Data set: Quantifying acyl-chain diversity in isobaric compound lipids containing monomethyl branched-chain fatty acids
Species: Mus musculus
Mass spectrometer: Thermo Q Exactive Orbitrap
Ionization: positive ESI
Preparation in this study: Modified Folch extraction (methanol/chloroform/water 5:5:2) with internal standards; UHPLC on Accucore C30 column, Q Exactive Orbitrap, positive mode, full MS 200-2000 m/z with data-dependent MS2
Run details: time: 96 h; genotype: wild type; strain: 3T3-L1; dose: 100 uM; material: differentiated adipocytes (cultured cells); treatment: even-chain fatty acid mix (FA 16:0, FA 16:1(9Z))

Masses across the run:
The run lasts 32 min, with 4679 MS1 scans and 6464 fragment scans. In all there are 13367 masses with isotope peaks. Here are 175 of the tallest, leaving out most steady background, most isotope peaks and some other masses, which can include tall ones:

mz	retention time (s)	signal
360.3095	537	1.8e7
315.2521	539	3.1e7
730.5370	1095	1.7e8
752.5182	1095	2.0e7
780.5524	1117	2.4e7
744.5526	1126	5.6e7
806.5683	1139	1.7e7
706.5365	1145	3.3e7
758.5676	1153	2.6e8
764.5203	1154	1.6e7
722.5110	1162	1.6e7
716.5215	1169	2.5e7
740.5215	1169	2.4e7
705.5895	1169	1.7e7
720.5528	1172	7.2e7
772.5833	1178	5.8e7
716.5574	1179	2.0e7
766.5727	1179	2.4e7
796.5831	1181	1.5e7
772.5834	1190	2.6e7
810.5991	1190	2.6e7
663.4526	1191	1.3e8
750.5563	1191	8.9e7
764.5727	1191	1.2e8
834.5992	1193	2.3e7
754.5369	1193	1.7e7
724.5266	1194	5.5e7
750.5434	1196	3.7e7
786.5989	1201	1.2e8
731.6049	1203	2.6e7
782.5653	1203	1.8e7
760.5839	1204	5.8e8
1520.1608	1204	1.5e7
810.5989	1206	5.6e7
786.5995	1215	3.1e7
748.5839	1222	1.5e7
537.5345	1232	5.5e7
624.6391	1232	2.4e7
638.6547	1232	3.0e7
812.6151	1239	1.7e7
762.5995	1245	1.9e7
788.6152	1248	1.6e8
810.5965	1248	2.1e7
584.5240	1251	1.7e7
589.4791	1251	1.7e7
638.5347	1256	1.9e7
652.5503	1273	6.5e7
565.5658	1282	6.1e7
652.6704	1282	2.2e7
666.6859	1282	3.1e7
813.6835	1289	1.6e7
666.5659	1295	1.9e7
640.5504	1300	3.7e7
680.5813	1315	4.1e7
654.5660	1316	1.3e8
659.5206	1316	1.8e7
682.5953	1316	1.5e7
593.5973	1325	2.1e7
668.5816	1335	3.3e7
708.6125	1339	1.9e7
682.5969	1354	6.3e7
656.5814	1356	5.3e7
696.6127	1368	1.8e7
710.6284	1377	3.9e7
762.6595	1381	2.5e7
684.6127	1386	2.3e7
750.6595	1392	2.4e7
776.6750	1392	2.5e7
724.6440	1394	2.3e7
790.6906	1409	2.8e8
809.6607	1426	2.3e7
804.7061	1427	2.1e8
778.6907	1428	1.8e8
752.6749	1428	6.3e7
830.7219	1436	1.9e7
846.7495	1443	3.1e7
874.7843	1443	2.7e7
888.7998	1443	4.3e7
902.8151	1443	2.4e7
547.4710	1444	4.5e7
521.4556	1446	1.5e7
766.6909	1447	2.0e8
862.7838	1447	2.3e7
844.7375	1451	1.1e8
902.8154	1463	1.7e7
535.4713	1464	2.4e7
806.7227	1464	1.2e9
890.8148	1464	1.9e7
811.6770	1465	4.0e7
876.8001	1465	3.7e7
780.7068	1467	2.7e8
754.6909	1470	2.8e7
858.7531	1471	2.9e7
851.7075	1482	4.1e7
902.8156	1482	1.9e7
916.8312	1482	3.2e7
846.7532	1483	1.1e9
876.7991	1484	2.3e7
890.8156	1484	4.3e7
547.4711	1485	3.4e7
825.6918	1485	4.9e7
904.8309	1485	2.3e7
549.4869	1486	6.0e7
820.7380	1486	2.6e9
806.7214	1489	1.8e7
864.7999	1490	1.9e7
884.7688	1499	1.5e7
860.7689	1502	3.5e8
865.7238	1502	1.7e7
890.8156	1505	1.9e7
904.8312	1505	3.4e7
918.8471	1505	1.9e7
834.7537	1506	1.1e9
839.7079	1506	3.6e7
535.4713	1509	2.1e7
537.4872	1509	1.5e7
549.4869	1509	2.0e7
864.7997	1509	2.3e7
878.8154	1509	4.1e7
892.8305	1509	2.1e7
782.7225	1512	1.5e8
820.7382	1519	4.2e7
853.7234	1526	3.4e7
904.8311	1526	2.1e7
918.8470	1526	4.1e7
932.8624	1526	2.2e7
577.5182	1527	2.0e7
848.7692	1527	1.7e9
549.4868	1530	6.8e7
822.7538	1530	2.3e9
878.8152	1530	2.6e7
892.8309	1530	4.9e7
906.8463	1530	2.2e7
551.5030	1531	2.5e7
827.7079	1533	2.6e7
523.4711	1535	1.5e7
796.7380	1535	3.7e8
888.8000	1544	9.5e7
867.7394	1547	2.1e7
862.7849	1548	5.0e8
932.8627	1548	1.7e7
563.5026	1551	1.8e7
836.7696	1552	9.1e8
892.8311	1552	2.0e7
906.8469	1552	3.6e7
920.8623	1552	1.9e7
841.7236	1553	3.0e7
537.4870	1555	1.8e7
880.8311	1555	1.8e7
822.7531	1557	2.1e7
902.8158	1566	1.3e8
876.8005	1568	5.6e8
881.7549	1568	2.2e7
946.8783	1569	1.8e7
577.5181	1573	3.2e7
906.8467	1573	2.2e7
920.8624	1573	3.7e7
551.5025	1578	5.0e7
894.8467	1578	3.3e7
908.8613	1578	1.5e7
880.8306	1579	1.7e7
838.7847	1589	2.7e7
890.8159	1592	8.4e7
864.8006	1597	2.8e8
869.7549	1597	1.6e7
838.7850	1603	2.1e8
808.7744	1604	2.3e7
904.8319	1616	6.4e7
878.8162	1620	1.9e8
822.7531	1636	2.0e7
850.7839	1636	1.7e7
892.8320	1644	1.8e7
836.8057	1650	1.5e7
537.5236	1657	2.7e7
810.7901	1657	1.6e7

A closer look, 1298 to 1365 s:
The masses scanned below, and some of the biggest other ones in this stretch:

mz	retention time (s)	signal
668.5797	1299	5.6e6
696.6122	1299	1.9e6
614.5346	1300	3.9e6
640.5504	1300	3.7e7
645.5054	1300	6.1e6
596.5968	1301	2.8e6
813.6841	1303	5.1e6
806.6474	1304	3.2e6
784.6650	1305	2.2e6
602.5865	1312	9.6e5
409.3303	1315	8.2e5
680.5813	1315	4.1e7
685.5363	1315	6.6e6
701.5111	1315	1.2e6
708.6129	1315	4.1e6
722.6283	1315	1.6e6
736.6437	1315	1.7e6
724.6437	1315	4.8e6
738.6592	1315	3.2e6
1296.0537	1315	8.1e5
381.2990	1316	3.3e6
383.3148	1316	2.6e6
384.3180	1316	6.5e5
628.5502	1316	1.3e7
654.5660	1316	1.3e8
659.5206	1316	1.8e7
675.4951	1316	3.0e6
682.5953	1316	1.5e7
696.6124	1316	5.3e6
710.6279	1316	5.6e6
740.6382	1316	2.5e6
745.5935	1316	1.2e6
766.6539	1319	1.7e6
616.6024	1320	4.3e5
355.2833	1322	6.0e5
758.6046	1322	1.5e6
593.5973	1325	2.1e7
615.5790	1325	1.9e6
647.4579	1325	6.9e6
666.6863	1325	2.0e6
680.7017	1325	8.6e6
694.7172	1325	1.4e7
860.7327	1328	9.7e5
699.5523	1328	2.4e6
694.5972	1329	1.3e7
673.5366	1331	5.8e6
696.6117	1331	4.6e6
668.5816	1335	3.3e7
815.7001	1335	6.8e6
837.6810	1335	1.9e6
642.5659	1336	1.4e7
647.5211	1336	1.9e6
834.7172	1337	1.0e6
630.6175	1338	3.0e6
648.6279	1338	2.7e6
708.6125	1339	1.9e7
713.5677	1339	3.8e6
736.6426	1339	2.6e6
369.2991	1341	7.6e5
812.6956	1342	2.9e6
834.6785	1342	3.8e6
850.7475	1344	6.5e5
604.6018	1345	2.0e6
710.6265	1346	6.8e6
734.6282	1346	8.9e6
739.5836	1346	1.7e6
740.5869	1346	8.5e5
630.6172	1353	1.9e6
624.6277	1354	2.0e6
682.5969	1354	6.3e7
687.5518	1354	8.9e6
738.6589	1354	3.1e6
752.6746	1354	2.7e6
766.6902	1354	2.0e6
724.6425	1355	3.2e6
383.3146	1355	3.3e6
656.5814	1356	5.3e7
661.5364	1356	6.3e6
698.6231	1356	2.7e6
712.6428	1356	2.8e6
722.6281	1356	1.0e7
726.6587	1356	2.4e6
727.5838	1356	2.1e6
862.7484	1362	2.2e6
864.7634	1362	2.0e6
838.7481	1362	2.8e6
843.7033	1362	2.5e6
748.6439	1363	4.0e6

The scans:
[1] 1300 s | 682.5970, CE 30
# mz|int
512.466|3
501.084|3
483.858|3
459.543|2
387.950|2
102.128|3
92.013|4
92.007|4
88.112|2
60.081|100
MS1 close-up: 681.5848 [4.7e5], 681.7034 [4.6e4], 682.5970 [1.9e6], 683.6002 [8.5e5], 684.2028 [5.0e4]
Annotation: Formula only (level 4): ion C41H80NO6+; adduct uncertain.

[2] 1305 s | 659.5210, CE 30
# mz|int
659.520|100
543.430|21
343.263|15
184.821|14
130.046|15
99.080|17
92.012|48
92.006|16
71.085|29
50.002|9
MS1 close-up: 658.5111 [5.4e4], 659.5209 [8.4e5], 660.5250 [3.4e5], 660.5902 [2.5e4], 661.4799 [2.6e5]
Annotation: The ion is C39H72NaO6+. A better scan would help confirm this.

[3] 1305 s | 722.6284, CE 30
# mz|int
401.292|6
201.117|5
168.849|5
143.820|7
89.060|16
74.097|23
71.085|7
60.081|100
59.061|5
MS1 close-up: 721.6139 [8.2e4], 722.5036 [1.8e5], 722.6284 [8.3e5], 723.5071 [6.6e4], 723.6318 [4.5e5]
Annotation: Best ion formula, uncertain: C44H84NO6+. Another ion of the same compound would help confirm this.
Assigned peaks: 74.097 C4H12N+; 71.085 C5H11+; 60.081 C3H10N+

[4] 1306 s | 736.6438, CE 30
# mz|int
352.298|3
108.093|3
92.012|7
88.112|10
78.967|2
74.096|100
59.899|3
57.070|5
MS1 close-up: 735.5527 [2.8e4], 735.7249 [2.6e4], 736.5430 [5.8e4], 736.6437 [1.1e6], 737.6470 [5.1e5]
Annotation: Best ion formula, uncertain: C45H86NO6+.
Assigned peaks: 88.112 C5H14N+; 74.096 C4H12N+; 57.070 C4H9+

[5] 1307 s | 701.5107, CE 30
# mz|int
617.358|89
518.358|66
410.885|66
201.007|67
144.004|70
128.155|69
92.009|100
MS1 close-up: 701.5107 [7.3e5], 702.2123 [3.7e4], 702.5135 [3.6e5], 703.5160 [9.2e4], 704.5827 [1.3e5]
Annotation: The ion is C41H74KO6+. Another ion of the same compound would help confirm this. Some main peaks are unassigned, so the spectrum may be mixed.

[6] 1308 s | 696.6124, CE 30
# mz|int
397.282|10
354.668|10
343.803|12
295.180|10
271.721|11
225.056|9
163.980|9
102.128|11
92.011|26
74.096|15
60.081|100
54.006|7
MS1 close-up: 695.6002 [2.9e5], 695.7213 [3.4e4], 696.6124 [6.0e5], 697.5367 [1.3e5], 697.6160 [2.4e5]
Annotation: Best ion formula, uncertain: C42H82NO6+. A better scan would help confirm this.
Assigned peaks: 397.282 C22H39NO5+•

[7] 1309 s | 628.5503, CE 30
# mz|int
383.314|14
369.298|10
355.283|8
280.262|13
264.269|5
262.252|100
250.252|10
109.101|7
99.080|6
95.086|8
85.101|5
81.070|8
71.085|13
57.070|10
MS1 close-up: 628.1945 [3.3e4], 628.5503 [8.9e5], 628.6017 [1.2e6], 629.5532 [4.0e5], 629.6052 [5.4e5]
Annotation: The ion is C37H74NO6+. Class: Glycerolipids. A better scan would help confirm this. The spectrum may be mixed.
Assigned peaks: 383.314 C23H43O4+; 369.298 C22H41O4+; 355.283 C21H39O4+; 280.262 C18H34NO+; 262.252 C18H32N+; 250.252 C17H32N+; 109.101 C8H13+; 99.080 C6H11O+; 95.086 C7H11+; 85.101 C6H13+; 81.070 C6H9+; 71.085 C5H11+; 57.070 C4H9+

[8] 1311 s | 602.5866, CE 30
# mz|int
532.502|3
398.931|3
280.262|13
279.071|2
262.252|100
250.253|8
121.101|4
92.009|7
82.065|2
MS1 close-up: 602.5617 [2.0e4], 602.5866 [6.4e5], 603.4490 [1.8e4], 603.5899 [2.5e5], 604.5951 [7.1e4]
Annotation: The ion is C40H76NO2+. Class: Fatty Acyls.
Assigned peaks: 280.262 C18H34NO+; 262.252 C18H32N+; 250.253 C17H32N+

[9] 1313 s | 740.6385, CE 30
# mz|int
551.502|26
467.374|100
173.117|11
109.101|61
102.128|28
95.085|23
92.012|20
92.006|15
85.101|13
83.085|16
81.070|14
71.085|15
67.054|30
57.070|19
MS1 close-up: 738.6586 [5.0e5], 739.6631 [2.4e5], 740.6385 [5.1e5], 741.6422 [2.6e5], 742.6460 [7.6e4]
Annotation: The ion is C44H86NO7+. Class: Glycerolipids.
Assigned peaks: 551.502 C35H67O4+; 173.117 C9H17O3+; 109.101 C8H13+; 95.085 C7H11+; 85.101 C6H13+; 83.085 C6H11+; 81.070 C6H9+; 71.085 C5H11+; 67.054 C5H7+; 57.070 C4H9+

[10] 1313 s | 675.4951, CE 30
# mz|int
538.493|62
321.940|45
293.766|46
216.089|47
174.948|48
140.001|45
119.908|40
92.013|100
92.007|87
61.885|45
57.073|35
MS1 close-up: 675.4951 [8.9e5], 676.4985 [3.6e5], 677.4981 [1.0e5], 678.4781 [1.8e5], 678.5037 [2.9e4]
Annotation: Elutes with scan 2, and the two masses fit one molecule, C39H72O6, as [M+Na]+ there and [M+K]+ here. So this ion is probably C39H72KO6+.

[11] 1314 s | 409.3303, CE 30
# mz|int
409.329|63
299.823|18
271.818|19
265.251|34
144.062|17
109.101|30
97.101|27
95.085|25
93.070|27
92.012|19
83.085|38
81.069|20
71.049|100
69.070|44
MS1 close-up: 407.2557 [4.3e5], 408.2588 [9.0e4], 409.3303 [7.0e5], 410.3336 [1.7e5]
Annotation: Best ion formula, uncertain: C25H45O4+. May be an in-source fragment.
Assigned peaks: 409.329 C25H45O4+ (precursor); 109.101 C8H13+; 97.101 C7H13+; 95.085 C7H11+; 93.070 C7H9+; 83.085 C6H11+; 81.069 C6H9+; 71.049 C4H7O+; 69.070 C5H9+

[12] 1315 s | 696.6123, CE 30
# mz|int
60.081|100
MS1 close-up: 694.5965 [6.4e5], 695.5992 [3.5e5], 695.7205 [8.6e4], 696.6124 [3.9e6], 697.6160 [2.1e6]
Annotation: Best ion formula, uncertain: C42H82NO6+. A better scan would help confirm this.

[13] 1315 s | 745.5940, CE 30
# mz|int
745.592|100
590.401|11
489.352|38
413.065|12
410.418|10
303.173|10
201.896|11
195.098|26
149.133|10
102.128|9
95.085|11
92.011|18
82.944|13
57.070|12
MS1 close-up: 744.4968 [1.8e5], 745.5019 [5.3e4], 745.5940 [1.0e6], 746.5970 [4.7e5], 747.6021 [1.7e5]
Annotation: Best ion formula, uncertain: C44H82NaO7+.
Assigned peaks: 745.592 C44H82NaO7+ (precursor); 489.352 C28H50NaO5+; 195.098 C9H16NaO3+; 149.133 C11H17+; 95.085 C7H11+; 57.070 C4H9+

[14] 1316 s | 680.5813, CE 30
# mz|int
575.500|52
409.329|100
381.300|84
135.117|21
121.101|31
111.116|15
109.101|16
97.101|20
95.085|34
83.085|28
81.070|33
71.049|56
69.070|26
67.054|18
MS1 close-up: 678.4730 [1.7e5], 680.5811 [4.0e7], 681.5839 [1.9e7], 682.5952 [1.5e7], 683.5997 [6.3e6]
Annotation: Appears at about the same time as scan 5, and the two masses fit one molecule, C41H74O6, as [M+K]+ there and [M+NH4]+ here. The ion is then C41H78NO6+.
Assigned peaks: 575.500 C37H67O4+; 409.329 C25H45O4+; 381.300 C23H41O4+; 135.117 C10H15+; 121.101 C9H13+; 111.116 C8H15+; 109.101 C8H13+; 97.101 C7H13+; 95.085 C7H11+; 83.085 C6H11+; 81.070 C6H9+; 71.049 C4H7O+; 69.070 C5H9+; 67.054 C5H7+

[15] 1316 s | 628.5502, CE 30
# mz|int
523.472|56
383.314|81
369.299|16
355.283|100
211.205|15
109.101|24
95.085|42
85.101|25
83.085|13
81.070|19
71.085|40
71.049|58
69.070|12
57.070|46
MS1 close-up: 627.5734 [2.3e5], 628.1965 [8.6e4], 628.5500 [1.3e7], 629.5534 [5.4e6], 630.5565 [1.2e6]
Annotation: Likely formula C37H70O6 ([M+NH4]+, ion C37H74NO6+). Class: Glycerolipids.
Assigned peaks: 523.472 C33H63O4+; 383.314 C23H43O4+; 369.299 C22H41O4+; 355.283 C21H39O4+; 211.205 C14H27O+; 109.101 C8H13+; 95.085 C7H11+; 85.101 C6H13+; 83.085 C6H11+; 81.070 C6H9+; 71.085 C5H11+; 71.049 C4H7O+; 69.070 C5H9+; 57.070 C4H9+

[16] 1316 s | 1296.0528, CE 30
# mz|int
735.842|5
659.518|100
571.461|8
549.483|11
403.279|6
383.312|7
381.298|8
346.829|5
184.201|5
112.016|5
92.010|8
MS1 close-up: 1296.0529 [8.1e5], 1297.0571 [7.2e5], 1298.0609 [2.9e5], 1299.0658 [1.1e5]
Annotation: Appears at about the same time as scan 2, and together they fit one molecule, C39H72O6, as [M+Na]+ there and [2M+Na]+ here. So this ion is probably C78H144NaO12+.

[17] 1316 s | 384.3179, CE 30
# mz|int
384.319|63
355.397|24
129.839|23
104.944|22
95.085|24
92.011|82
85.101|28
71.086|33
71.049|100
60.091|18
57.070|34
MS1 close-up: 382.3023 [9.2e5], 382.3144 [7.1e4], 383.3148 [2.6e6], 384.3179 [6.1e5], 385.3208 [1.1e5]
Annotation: Best ion formula, uncertain: C23H43O4+. What was isolated is the M+1 isotope of that ion.

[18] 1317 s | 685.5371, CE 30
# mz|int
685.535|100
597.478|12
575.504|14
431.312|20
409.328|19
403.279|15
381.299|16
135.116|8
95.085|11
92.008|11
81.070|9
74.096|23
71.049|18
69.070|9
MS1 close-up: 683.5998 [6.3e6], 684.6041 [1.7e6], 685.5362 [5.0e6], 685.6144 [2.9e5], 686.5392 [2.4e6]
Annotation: Appears at about the same time as scan 5, and the two masses fit one molecule, C41H74O6, as [M+K]+ there and [M+Na]+ here. That would make the ion C41H74NaO6+.
Assigned peaks: 685.535 C41H74NaO6+ (precursor); 431.312 C25H44NaO4+; 409.328 C23H46NaO4+; 381.299 C23H41O4+; 135.116 C10H15+; 95.085 C7H11+; 81.070 C6H9+; 71.049 C4H7O+; 69.070 C5H9+

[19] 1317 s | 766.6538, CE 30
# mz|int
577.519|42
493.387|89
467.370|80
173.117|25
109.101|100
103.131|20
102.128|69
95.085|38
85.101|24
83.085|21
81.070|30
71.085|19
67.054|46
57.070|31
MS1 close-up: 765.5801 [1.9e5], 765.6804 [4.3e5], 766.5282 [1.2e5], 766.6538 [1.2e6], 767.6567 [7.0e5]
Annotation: The ion is C46H88NO7+. Class: Glycerolipids.
Assigned peaks: 577.519 C37H69O4+; 493.387 C30H53O5+; 467.370 C28H51O5+; 173.117 C9H17O3+; 109.101 C8H13+; 95.085 C7H11+; 85.101 C6H13+; 83.085 C6H11+; 81.070 C6H9+; 71.085 C5H11+; 67.054 C5H7+; 57.070 C4H9+

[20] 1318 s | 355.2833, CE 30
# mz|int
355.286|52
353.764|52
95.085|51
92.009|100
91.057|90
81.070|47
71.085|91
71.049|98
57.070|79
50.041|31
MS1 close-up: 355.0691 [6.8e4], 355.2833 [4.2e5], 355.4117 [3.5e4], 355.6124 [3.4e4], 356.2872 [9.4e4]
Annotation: Best ion formula, uncertain: C21H39O4+. May be an in-source fragment.
Assigned peaks: 355.286 C21H39O4+ (precursor); 95.085 C7H11+; 81.070 C6H9+; 71.085 C5H11+; 71.049 C4H7O+; 57.070 C4H9+

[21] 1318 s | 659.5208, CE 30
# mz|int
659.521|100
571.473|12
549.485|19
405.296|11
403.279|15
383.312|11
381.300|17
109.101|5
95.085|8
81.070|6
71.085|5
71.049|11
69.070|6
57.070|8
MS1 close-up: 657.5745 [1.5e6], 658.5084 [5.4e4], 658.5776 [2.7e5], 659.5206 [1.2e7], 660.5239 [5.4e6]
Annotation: Best ion formula, uncertain: C39H72NaO6+.
Assigned peaks: 659.521 C39H72NaO6+ (precursor); 571.473 C37H63O4+; 405.296 C23H42NaO4+; 403.279 C23H40NaO4+; 383.312 C21H44NaO4+; 381.300 C23H41O4+; 109.101 C8H13+; 95.085 C7H11+; 81.070 C6H9+; 71.085 C5H11+; 71.049 C4H7O+; 69.070 C5H9+; 57.070 C4H9+

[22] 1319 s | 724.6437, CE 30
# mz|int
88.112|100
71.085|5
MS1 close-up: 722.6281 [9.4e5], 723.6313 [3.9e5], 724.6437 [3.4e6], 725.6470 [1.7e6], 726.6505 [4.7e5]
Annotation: Precursor ion composition C44H86NO6+; no structure assigned.
Assigned peaks: 71.085 C5H11+

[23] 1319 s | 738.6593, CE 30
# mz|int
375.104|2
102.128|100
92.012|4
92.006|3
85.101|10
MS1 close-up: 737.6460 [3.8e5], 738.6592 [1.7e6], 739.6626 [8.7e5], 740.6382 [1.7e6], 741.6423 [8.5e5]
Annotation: The ion is best explained as C45H88NO6+.
Assigned peaks: 85.101 C6H13+

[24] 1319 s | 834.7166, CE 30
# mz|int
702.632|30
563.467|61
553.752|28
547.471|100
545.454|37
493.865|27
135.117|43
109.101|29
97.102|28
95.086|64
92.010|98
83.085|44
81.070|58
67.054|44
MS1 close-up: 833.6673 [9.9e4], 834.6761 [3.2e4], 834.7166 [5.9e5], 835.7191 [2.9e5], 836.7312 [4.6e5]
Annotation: Best ion formula, uncertain: C51H96NO7+.
Assigned peaks: 563.467 C35H63O5+; 547.471 C35H63O4+; 545.454 C35H61O4+; 135.117 C10H15+; 109.101 C8H13+; 95.086 C7H11+; 83.085 C6H11+; 81.070 C6H9+; 67.054 C5H7+

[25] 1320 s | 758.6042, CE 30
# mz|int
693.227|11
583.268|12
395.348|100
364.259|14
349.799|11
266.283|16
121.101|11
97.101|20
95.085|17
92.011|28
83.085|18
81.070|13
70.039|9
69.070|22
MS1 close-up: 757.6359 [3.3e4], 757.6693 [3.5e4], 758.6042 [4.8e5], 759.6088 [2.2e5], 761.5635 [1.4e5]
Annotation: The ion is C43H85NO7P+. Class: Glycerophospholipids.
Assigned peaks: 364.259 C22H36O4+•; 266.283 C18H36N+; 121.101 C9H13+; 97.101 C7H13+; 95.085 C7H11+; 83.085 C6H11+; 81.070 C6H9+; 69.070 C5H9+

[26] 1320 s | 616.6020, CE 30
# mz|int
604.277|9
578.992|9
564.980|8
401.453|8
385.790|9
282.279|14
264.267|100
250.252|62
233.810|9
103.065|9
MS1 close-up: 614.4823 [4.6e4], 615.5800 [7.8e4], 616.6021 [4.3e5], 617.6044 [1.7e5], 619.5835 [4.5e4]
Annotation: Level 3: Cer 41:2;O2 | C41H79NO3 | [M+H-H2O]+.
Assigned peaks: 282.279 C18H36NO+; 250.252 C17H32N+

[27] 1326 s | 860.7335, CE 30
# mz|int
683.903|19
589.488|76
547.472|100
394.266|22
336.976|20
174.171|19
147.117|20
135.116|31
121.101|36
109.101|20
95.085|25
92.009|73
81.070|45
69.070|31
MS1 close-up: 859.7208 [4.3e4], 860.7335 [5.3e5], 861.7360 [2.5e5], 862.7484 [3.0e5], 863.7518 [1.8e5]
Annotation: Best ion formula, uncertain: C53H98NO7+.
Assigned peaks: 547.472 C35H63O4+; 147.117 C11H15+; 135.116 C10H15+; 121.101 C9H13+; 109.101 C8H13+; 95.085 C7H11+; 81.070 C6H9+; 69.070 C5H9+

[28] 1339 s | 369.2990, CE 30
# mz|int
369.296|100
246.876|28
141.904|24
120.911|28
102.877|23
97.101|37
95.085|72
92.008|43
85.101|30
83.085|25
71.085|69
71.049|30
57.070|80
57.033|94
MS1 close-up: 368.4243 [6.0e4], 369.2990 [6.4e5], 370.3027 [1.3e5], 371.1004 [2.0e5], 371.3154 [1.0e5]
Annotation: Ranked ion formulas (unconfirmed): C22H41O4+, score 0.84. Top candidate: [M+H]+ of C22H40O4. Under C22H41O4+: assigned ions: 97.101 C7H13+, 95.085 C7H11+, 85.101 C6H13+, 83.085 C6H11+, 71.085 C5H11+, 71.049 C4H7O+, 57.070 C4H9+, 57.033 C3H5O+.

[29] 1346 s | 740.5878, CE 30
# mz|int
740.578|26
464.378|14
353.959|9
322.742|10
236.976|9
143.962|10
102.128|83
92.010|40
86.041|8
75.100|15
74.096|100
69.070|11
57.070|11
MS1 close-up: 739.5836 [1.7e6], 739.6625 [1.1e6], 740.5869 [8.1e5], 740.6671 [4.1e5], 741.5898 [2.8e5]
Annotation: By mass alone: 102.128 C6H16N+, 74.096 C4H12N+, 69.070 C5H9+, 57.070 C4H9+.

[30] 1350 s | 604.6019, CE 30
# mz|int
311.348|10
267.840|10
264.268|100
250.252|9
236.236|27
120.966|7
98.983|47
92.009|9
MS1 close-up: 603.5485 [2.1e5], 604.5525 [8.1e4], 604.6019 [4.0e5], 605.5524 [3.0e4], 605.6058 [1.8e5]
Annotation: Cer 18:1;O2/22:0, C40H79NO3, [M+H-H2O]+; ceramide by its class-specific fragments.
Assigned peaks: 264.268 C18H34N+; 250.252 C17H32N+

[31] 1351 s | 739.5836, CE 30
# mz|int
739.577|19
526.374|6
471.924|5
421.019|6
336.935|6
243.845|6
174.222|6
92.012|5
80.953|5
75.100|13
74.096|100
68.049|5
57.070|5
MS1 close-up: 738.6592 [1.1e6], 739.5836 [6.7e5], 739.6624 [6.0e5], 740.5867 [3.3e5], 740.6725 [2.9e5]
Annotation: The ion is C45H80NaO6+. Another ion of the same compound would help confirm this. Some main peaks are unassigned, so the spectrum may be mixed.

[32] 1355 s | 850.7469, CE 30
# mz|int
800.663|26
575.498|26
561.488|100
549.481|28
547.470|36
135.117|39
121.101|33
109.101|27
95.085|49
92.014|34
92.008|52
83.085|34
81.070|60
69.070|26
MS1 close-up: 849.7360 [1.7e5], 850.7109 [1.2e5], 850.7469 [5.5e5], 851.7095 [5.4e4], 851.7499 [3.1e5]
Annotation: Best ion formula, uncertain: C52H100NO7+.
Assigned peaks: 547.470 C35H63O4+; 135.117 C10H15+; 121.101 C9H13+; 109.101 C8H13+; 95.085 C7H11+; 83.085 C6H11+; 81.070 C6H9+; 69.070 C5H9+

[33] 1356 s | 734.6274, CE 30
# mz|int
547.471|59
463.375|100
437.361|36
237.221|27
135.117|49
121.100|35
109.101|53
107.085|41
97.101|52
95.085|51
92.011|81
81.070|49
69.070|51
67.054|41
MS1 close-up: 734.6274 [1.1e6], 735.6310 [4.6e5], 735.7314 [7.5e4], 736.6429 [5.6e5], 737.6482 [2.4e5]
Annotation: The ion is C45H84NO6+. Class: Glycerolipids.
Assigned peaks: 547.471 C35H63O4+; 437.361 C27H49O4+; 237.221 C16H29O+; 135.117 C10H15+; 121.100 C9H13+; 109.101 C8H13+; 107.085 C8H11+; 97.101 C7H13+; 95.085 C7H11+; 81.070 C6H9+; 69.070 C5H9+; 67.054 C5H7+

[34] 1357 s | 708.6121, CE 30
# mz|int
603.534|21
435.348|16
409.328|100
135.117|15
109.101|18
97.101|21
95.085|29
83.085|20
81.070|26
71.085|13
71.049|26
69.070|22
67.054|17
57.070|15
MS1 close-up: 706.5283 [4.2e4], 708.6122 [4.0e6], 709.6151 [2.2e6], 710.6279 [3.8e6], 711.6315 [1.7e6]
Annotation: The ion is C43H82NO6+. Class: Glycerolipids.
Assigned peaks: 603.534 C39H71O4+; 135.117 C10H15+; 109.101 C8H13+; 97.101 C7H13+; 95.085 C7H11+; 83.085 C6H11+; 81.070 C6H9+; 71.085 C5H11+; 71.049 C4H7O+; 69.070 C5H9+; 67.054 C5H7+; 57.070 C4H9+

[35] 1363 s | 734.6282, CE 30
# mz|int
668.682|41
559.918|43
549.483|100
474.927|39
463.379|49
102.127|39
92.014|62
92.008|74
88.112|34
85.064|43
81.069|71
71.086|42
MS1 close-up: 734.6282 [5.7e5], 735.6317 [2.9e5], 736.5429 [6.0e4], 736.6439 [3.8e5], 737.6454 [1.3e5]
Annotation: Best ion formula, uncertain: C45H84NO6+. A better scan would help confirm this.

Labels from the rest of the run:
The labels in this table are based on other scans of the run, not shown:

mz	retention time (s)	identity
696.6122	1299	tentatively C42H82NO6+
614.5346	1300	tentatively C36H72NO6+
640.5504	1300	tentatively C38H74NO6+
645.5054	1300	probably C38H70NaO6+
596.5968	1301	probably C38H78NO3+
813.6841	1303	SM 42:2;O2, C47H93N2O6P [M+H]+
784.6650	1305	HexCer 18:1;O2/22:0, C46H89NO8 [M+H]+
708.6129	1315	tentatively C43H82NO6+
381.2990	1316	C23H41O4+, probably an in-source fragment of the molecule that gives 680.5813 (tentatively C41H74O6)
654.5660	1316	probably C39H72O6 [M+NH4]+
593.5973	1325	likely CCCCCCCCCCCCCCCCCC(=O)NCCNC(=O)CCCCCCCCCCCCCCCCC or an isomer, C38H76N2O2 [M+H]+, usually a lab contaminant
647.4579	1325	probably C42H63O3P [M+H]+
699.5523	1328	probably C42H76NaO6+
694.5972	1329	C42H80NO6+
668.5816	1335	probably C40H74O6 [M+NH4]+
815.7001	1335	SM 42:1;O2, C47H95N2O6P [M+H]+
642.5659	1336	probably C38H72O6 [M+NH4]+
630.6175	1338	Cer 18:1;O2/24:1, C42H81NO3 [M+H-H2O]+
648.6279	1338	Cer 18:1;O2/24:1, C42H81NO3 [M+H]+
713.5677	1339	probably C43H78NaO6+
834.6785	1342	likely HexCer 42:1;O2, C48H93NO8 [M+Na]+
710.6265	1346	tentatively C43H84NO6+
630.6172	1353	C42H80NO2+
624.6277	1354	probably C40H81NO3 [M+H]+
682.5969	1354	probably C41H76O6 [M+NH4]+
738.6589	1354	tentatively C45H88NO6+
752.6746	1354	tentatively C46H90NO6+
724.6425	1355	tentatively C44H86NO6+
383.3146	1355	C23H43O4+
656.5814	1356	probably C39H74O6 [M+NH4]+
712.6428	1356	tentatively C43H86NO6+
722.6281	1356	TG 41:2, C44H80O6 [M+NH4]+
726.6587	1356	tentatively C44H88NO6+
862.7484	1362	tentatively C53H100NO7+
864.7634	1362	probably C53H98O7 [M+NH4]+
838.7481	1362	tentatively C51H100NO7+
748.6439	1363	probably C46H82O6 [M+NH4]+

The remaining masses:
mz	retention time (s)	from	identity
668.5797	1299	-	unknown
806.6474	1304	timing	probably [M+Na]+ of the molecule that gives 784.6650 (HexCer 18:1;O2/22:0)
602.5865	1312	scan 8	C40H76NO2+
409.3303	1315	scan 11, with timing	C25H45O4+, probably an in-source fragment of the molecule that gives 680.5813 (tentatively C41H74O6)
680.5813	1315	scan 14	tentatively C41H78NO6+, which with 685.5363, 701.5111, 381.2990 and 409.3303 fits [M+NH4]+ of C41H74O6
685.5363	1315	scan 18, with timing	probably [M+Na]+ of the molecule that gives 680.5813 (tentatively C41H74O6)
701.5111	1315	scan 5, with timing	probably [M+K]+ of the molecule that gives 680.5813 (tentatively C41H74O6)
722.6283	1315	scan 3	tentatively C44H84NO6+
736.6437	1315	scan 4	tentatively C45H86NO6+
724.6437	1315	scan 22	C44H86NO6+
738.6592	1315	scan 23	C45H88NO6+
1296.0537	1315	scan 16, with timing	probably [2M+Na]+ of the molecule that gives 654.5660 (C39H72O6)
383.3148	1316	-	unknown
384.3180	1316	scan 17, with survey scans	probably an isotope peak of 383.3148
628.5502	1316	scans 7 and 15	probably C37H70O6 [M+NH4]+
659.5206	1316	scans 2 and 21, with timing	probably [M+Na]+ of the molecule that gives 654.5660 (C39H72O6)
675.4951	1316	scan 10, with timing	probably [M+K]+ of the molecule that gives 654.5660 (C39H72O6)
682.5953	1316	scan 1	C41H80NO6+
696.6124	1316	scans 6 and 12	tentatively C42H82NO6+
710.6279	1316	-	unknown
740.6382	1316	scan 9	C44H86NO7+
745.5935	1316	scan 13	tentatively C44H82NaO7+
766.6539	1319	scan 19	C46H88NO7+
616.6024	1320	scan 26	Cer 41:2;O2, C41H79NO3 [M+H-H2O]+
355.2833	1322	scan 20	tentatively C21H39O4+
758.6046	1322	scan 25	C43H85NO7P+
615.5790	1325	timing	probably [M+Na]+ of the molecule that gives 593.5973 (C38H76N2O2), usually a lab contaminant
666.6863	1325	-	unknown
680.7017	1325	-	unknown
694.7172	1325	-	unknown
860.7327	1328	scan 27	tentatively C53H98NO7+
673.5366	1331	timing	probably [M+Na]+ of the molecule that gives 668.5816 (C40H74O6)
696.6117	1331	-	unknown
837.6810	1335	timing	probably [M+Na]+ of the molecule that gives 815.7001 (SM 42:1;O2)
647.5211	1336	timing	probably [M+Na]+ of the molecule that gives 642.5659 (C38H72O6)
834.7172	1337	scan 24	tentatively C51H96NO7+
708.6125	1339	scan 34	C43H82NO6+
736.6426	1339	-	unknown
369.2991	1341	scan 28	unknown
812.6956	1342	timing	probably [M+H]+ of the molecule that gives 834.6785 (likely HexCer 42:1;O2)
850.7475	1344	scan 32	tentatively C52H100NO7+
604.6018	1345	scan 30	Cer 18:1;O2/22:0, C40H79NO3 [M+H-H2O]+
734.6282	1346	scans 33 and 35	C45H84NO6+
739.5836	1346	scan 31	probably C45H80NaO6+ (the spectrum may be mixed)
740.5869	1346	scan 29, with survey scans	probably an isotope peak of 739.5836
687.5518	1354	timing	probably [M+Na]+ of the molecule that gives 682.5969 (C41H76O6)
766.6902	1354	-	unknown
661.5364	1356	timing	probably [M+Na]+ of the molecule that gives 656.5814 (C39H74O6)
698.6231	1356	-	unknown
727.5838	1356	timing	probably [M+Na]+ of the molecule that gives 722.6281 (TG 41:2)
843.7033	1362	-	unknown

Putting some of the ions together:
- At 1305 s, 2 masses probably come from one molecule, HexCer 18:1;O2/22:0 (C46H89NO8): 784.6650 [M+H]+ and 806.6474 [M+Na]+.
- At 1315 s, 5 masses probably come from one molecule, C41H74O6: 680.5813 [M+NH4]+, 685.5363 [M+Na]+, 701.5111 [M+K]+, 381.2990 fragment and 409.3303 fragment.
- At 1316 s, 4 masses probably come from one molecule, C39H72O6: 654.5660 [M+NH4]+, 659.5206 [M+Na]+, 675.4951 [M+K]+ and 1296.0537 [2M+Na]+.
- At 1325 s, 2 masses probably come from one molecule, likely CCCCCCCCCCCCCCCCCC(=O)NCCNC(=O)CCCCCCCCCCCCCCCCC or an isomer (C38H76N2O2), usually a lab contaminant: 593.5973 [M+H]+ and 615.5790 [M+Na]+.
- At 1335 s, 2 masses probably come from one molecule, C40H74O6: 668.5816 [M+NH4]+ and 673.5366 [M+Na]+.
- At 1335 s, 2 masses probably come from one molecule, SM 42:1;O2 (C47H95N2O6P): 815.7001 [M+H]+ and 837.6810 [M+Na]+.
- At 1336 s, 2 masses probably come from one molecule, C38H72O6: 642.5659 [M+NH4]+ and 647.5211 [M+Na]+.
- At 1342 s, 2 masses probably come from one molecule, likely HexCer 42:1;O2 (C48H93NO8): 834.6785 [M+Na]+ and 812.6956 [M+H]+.
- At 1354 s, 2 masses probably come from one molecule, C41H76O6: 682.5969 [M+NH4]+ and 687.5518 [M+Na]+.
- At 1356 s, 2 masses probably come from one molecule, TG 41:2 (C44H80O6): 722.6281 [M+NH4]+ and 727.5838 [M+Na]+.
- At 1356 s, 2 masses probably come from one molecule, C39H74O6: 656.5814 [M+NH4]+ and 661.5364 [M+Na]+.